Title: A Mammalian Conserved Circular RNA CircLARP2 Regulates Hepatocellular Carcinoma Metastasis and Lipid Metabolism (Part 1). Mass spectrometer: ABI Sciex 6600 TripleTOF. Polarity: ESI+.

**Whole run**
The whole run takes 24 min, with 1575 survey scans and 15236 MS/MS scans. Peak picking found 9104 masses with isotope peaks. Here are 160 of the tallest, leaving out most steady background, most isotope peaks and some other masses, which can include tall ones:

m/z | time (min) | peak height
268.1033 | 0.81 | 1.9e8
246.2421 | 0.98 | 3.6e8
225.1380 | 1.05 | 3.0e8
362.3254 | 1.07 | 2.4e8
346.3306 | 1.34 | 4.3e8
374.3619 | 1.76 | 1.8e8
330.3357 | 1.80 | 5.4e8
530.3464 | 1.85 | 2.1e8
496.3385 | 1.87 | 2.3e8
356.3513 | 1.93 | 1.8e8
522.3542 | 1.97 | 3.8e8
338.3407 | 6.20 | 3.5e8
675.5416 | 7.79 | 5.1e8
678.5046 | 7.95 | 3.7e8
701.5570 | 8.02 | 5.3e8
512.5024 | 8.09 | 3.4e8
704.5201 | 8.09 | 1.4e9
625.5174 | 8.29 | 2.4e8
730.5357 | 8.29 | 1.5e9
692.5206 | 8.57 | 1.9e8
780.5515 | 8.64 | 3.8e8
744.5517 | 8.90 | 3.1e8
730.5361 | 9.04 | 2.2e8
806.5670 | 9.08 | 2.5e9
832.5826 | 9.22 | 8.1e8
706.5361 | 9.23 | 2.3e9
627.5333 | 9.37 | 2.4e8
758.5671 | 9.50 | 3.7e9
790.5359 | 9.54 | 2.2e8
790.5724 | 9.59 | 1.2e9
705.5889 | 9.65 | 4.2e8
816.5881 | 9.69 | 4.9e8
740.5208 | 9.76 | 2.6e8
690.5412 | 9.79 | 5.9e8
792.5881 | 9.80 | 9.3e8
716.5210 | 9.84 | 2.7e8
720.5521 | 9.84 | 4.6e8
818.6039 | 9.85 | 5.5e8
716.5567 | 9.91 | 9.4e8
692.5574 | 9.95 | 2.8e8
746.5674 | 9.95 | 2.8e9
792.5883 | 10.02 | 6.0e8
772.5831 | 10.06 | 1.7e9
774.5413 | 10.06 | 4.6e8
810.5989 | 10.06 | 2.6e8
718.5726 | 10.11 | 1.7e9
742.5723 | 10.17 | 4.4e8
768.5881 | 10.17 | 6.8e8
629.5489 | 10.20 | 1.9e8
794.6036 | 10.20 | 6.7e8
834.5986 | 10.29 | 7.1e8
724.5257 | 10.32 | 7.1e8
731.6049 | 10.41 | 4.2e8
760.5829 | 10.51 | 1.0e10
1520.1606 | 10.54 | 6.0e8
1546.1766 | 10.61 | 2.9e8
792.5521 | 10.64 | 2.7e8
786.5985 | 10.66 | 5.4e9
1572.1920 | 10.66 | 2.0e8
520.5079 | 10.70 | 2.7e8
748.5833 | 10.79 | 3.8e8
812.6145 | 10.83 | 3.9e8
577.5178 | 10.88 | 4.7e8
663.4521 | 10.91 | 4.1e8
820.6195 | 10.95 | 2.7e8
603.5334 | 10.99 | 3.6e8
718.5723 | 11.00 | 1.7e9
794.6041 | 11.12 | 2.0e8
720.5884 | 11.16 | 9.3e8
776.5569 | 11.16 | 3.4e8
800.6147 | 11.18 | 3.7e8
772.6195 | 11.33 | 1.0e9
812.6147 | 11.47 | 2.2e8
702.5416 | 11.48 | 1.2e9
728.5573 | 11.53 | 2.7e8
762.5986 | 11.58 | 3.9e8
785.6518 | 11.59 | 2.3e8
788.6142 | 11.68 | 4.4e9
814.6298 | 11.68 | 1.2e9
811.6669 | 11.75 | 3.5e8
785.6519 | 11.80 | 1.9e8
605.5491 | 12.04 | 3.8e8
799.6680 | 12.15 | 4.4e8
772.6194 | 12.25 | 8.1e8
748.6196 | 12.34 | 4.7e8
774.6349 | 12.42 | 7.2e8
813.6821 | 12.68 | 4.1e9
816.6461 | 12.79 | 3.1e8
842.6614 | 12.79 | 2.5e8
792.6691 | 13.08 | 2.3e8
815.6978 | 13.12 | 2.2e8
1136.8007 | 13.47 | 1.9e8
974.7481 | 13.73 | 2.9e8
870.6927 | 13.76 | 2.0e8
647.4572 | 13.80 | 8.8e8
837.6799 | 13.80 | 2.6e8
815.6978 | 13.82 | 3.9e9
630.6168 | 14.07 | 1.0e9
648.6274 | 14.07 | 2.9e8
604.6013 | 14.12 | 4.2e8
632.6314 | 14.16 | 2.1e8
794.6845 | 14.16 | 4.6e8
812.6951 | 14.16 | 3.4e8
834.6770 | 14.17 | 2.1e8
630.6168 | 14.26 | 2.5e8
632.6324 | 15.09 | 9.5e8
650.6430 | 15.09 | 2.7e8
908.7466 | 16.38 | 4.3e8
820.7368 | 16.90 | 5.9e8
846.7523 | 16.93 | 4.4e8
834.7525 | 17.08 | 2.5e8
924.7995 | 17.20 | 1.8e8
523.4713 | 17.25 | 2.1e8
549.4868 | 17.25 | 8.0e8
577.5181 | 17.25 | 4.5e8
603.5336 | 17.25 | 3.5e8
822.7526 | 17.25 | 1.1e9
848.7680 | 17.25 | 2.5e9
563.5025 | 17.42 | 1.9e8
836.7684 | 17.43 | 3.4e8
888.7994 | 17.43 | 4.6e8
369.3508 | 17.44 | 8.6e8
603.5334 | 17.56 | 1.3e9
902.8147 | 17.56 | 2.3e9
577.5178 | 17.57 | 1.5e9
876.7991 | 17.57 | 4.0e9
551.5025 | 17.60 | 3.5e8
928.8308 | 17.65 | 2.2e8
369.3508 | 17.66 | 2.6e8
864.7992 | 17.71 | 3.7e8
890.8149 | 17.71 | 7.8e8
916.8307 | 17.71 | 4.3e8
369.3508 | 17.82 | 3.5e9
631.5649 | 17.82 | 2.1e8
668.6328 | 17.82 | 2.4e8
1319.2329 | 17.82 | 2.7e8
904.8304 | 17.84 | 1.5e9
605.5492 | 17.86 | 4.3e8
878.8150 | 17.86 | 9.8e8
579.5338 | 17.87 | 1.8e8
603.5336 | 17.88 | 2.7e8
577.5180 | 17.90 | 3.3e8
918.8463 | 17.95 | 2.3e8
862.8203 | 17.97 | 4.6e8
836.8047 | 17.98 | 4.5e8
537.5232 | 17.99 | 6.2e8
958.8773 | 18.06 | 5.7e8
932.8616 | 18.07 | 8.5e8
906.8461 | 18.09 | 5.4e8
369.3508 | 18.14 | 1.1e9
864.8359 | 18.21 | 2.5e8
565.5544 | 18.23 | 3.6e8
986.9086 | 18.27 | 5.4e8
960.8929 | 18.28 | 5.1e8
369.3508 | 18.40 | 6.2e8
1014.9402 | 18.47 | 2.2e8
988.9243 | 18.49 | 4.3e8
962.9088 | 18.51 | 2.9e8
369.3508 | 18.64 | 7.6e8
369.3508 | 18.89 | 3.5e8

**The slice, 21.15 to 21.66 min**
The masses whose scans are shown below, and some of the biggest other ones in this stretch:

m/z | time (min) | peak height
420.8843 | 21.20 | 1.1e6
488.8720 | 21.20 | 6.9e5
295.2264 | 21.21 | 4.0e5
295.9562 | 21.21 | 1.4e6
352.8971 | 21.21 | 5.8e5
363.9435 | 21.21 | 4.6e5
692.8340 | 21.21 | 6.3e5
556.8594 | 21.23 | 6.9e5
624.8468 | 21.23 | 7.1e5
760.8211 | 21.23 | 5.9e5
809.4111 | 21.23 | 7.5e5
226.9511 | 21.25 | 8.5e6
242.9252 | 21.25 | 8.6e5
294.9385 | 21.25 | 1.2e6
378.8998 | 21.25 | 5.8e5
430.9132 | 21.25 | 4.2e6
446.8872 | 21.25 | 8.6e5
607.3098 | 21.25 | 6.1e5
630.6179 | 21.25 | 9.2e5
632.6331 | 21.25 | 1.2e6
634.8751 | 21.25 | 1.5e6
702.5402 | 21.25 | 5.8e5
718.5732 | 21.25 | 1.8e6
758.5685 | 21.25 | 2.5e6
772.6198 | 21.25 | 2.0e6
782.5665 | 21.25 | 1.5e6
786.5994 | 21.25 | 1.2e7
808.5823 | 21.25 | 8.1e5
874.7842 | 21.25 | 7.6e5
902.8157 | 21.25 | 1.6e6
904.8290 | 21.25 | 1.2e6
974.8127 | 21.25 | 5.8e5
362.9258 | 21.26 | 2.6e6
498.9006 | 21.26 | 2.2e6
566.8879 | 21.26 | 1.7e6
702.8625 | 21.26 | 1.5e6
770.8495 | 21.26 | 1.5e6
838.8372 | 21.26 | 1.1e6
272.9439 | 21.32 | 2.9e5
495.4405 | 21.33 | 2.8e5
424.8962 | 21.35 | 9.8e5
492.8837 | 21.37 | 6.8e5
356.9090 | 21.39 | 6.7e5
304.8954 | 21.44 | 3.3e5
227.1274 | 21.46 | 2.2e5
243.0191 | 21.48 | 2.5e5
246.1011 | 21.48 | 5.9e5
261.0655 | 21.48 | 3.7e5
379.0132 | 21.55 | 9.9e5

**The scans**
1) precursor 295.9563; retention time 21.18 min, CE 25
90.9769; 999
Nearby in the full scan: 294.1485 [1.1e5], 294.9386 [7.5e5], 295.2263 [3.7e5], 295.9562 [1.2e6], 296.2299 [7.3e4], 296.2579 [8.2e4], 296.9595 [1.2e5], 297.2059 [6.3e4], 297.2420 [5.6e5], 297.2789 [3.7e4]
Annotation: Likely inorganic or metal-containing ion.

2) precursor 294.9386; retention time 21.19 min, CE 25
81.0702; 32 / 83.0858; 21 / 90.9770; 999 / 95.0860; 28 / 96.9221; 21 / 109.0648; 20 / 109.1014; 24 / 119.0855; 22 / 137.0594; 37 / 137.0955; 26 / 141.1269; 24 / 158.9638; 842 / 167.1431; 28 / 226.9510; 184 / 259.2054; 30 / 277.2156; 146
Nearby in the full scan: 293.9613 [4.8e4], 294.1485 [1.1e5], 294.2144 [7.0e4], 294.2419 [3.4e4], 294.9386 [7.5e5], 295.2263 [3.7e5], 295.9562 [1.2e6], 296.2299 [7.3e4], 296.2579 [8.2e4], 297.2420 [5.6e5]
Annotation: Likely salt cluster ion.

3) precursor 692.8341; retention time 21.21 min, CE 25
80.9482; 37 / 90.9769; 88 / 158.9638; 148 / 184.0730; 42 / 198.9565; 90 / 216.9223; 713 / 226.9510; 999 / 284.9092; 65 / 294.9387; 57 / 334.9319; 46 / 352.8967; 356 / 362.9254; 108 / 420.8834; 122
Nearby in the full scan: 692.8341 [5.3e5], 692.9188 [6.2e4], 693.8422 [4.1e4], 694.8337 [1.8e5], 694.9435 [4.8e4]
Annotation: Likely inorganic or metal-containing ion.

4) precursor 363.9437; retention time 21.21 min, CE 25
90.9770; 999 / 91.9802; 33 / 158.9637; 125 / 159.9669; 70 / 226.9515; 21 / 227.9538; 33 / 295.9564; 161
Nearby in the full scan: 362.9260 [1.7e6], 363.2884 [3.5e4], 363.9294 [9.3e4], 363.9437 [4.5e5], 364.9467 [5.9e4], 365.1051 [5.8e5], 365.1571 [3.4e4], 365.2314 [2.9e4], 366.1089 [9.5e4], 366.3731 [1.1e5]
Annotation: Likely inorganic or metal-containing ion.

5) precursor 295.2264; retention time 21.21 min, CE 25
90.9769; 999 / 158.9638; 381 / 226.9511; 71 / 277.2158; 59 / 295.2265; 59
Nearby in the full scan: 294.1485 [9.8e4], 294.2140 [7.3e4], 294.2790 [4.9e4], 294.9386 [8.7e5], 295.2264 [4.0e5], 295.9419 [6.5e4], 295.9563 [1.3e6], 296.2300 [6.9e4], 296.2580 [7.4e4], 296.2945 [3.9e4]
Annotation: Ion formula C18H31O3+; adduct and structure open. This scan alone may not settle the call. Much of the strong signal is not assigned to this ion. The spectrum may be mixed.

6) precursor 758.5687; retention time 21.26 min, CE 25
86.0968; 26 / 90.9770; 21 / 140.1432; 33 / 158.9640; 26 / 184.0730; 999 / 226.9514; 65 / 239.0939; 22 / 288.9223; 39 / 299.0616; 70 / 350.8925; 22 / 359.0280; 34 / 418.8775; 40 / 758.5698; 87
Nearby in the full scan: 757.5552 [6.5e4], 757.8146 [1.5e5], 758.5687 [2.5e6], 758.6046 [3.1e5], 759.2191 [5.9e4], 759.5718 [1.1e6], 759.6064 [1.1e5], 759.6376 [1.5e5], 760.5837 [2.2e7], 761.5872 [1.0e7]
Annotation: Lipid: PC 34:2 (C42H80NO8P, [M+H]+).
Peak assignments:
- 184.0730: C5H15NO4P+
- 758.5698: C42H81NO8P+ precursor

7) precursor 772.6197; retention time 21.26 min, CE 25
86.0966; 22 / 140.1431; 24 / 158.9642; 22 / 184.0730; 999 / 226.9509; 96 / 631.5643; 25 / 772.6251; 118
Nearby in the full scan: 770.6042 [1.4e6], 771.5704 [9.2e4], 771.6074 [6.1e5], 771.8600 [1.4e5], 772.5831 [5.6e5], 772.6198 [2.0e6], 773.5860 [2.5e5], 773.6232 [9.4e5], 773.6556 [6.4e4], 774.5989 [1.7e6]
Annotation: [M+H]+ of PC O-36:2, C44H86NO7P (rule-based lipid annotation).
Peak assignments:
- 184.0730: C5H15NO4P+
- 772.6251: C44H87NO7P+ precursor

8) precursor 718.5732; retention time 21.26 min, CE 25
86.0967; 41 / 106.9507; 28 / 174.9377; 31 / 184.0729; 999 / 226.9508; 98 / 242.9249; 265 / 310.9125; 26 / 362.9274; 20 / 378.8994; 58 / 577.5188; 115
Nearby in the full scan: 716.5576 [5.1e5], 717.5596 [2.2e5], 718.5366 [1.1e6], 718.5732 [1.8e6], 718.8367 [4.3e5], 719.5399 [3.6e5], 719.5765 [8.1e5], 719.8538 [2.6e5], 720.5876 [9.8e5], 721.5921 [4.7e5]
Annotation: Level 3: PC O-32:1 | C40H80NO7P | [M+H]+.
Peak assignments:
- 86.0967: C5H12N+
- 184.0729: C5H15NO4P+
- 577.5188: C37H69O4+

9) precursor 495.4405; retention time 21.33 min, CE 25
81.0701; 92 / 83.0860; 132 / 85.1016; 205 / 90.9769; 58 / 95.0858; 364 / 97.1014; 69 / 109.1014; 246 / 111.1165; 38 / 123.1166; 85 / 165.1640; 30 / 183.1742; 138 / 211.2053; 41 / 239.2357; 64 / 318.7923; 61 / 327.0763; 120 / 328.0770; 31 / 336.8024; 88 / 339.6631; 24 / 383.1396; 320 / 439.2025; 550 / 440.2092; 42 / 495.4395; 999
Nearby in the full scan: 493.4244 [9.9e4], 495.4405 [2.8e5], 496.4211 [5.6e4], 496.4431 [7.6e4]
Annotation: Low-mass fragments fit 165.1640 C12H21+, 123.1166 C9H15+, 111.1165 C8H15+, 109.1014 C8H13+, 97.1014 C7H13+, 95.0858 C7H11+, 85.1016 C6H13+, 83.0860 C6H11+, 81.0701 C6H9+.

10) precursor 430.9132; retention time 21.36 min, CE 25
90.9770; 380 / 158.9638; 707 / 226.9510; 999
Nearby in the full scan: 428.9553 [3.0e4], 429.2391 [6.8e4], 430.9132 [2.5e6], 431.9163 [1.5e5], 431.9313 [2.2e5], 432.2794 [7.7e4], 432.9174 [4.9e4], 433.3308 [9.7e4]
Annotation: Likely salt cluster ion.

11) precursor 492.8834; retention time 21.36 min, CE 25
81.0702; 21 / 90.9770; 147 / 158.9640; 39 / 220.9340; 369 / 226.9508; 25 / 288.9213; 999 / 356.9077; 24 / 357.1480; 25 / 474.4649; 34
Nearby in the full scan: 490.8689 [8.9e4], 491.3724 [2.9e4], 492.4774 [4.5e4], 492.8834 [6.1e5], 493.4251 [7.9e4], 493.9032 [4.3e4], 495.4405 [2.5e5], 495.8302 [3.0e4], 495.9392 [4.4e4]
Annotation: Likely inorganic or metal-containing ion.

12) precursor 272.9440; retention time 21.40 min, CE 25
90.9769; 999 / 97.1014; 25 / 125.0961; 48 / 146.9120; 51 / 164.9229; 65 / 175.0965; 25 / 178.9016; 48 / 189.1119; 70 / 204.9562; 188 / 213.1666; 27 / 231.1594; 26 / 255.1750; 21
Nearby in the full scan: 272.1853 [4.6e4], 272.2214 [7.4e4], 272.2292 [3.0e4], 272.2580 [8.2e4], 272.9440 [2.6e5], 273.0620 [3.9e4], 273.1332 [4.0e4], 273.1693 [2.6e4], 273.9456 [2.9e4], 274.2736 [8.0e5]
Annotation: Likely inorganic or metal-containing ion.

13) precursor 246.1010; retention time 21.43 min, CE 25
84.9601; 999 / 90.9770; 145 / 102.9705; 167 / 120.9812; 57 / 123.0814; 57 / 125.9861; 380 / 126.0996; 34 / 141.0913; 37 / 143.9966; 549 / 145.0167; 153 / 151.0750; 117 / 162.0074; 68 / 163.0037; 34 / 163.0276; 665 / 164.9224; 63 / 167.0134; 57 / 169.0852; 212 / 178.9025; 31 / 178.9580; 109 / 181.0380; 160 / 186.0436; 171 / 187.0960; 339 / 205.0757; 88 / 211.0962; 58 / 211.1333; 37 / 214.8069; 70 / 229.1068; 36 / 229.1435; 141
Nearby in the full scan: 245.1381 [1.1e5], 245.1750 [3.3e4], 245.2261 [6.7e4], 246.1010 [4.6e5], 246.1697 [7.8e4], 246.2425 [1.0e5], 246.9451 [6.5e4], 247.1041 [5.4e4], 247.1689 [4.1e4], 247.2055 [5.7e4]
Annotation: Likely calcium adduct ion: CaC9H20NO4+.

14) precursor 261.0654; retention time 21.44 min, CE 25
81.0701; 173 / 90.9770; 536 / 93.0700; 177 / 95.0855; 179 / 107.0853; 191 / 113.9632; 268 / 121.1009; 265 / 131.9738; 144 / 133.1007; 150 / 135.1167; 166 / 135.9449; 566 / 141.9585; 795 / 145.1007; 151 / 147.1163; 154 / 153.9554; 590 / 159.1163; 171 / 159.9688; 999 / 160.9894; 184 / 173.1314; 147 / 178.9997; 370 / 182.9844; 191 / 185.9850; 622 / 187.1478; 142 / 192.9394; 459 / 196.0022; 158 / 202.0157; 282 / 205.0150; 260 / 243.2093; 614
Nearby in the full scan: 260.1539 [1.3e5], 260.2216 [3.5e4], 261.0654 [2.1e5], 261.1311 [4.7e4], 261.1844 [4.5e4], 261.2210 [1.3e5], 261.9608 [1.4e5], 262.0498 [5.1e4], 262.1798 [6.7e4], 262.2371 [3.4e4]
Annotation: Likely iron adduct ion: FeC9H19NO4+. The spectrum may be mixed.

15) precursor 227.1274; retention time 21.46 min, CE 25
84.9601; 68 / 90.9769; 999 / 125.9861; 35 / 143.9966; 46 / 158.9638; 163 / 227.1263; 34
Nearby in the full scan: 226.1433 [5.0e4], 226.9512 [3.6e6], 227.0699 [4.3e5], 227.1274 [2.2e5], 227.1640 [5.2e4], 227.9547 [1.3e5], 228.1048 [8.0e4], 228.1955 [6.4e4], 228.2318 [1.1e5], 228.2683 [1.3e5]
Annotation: Tentative composition C12H19O4+. Possibly formed in the source. Much of the strong signal is not assigned to this ion. The spectrum may be mixed.

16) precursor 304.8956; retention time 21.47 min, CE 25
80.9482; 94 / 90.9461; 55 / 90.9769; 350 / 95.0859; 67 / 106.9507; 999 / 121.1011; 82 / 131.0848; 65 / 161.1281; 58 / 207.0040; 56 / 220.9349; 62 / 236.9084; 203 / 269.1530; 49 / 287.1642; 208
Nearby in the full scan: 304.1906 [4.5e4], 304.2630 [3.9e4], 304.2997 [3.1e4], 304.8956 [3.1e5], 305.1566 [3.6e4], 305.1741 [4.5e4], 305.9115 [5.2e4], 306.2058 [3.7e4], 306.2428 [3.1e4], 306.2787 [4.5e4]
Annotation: Likely inorganic or metal-containing ion.

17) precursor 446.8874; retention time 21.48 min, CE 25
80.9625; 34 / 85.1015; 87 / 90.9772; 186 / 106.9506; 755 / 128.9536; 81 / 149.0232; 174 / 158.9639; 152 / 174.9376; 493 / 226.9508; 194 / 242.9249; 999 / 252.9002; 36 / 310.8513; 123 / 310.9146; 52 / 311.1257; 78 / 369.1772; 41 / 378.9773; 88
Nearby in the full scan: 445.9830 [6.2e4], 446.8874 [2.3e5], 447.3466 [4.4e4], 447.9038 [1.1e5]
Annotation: Likely inorganic or metal-containing ion.

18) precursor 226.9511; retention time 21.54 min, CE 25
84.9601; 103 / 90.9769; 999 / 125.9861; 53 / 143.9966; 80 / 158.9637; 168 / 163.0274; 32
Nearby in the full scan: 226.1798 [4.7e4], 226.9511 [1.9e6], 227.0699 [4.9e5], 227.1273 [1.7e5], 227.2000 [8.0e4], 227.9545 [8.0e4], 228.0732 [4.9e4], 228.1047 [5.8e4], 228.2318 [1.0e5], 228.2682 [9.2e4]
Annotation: Likely salt cluster ion.

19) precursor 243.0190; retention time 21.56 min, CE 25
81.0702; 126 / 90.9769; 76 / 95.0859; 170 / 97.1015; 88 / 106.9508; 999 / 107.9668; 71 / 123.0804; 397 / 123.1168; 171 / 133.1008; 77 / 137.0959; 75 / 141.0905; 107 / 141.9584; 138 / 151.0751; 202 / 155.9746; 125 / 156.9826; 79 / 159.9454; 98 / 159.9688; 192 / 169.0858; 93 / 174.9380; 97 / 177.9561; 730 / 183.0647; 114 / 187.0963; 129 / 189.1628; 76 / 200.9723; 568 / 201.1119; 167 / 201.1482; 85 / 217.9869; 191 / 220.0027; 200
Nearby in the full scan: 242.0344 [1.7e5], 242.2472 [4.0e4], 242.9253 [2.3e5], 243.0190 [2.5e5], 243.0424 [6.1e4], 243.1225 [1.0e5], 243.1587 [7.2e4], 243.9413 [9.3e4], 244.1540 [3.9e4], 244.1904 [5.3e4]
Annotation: Losses from the precursor: C3H6 to 200.9723. The spectrum may be mixed.

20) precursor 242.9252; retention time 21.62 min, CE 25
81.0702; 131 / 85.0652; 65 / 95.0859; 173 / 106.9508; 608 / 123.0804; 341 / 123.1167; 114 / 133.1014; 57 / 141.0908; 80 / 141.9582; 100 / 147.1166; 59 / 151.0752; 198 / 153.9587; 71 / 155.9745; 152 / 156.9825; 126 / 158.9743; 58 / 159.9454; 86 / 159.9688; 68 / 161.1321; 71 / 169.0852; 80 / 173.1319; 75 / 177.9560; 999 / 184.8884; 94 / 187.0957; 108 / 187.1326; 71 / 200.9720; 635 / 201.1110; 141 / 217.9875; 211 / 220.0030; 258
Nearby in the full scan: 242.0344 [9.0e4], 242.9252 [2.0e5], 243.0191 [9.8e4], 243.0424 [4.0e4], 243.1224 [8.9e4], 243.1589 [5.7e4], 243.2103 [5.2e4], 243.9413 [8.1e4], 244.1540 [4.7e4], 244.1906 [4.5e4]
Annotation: Unknown. The spectrum may be mixed.

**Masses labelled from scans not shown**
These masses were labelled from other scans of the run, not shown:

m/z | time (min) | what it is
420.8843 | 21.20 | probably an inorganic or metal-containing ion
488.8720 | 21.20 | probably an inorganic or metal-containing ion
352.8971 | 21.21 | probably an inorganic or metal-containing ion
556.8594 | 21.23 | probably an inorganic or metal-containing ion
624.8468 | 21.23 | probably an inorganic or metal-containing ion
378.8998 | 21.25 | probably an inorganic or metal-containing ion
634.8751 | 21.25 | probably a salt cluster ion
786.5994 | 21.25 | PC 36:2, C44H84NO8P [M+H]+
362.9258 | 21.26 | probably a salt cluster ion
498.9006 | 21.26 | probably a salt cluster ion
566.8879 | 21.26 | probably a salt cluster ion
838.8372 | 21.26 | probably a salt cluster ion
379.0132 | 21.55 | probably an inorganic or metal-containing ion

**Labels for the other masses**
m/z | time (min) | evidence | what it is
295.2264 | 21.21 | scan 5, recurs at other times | probably C18H31O3+ (the spectrum may be mixed) (perhaps background, or a peak's tail)
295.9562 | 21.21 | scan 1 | probably an inorganic or metal-containing ion
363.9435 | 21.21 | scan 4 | probably an inorganic or metal-containing ion
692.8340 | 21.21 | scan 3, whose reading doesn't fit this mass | not assigned
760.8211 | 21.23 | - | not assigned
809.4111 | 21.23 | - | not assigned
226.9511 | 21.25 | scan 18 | probably a salt cluster ion
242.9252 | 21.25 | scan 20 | not assigned
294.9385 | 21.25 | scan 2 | probably a salt cluster ion
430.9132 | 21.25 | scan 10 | probably a salt cluster ion
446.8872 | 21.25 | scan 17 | probably an inorganic or metal-containing ion
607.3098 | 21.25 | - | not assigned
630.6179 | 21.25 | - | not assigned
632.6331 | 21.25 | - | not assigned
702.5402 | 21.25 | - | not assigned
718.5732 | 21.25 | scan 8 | PC O-32:1, C40H80NO7P [M+H]+
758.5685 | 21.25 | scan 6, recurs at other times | PC 34:2, C42H80NO8P [M+H]+ (perhaps background, or a peak's tail)
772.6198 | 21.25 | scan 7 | PC O-36:2, C44H86NO7P [M+H]+
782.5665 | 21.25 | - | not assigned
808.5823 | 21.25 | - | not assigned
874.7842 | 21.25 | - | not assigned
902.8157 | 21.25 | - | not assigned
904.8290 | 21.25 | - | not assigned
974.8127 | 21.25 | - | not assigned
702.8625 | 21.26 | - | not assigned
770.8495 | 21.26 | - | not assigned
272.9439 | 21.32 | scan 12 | probably an inorganic or metal-containing ion
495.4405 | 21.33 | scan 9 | not assigned
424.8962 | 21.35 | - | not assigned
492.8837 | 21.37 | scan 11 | probably an inorganic or metal-containing ion
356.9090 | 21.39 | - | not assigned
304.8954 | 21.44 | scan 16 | probably an inorganic or metal-containing ion
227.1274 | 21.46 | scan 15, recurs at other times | tentatively C12H19O4+ (the spectrum may be mixed) (perhaps background, or a peak's tail)
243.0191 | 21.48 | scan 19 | not assigned
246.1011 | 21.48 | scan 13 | probably a calcium adduct ion
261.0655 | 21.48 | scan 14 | probably an iron adduct ion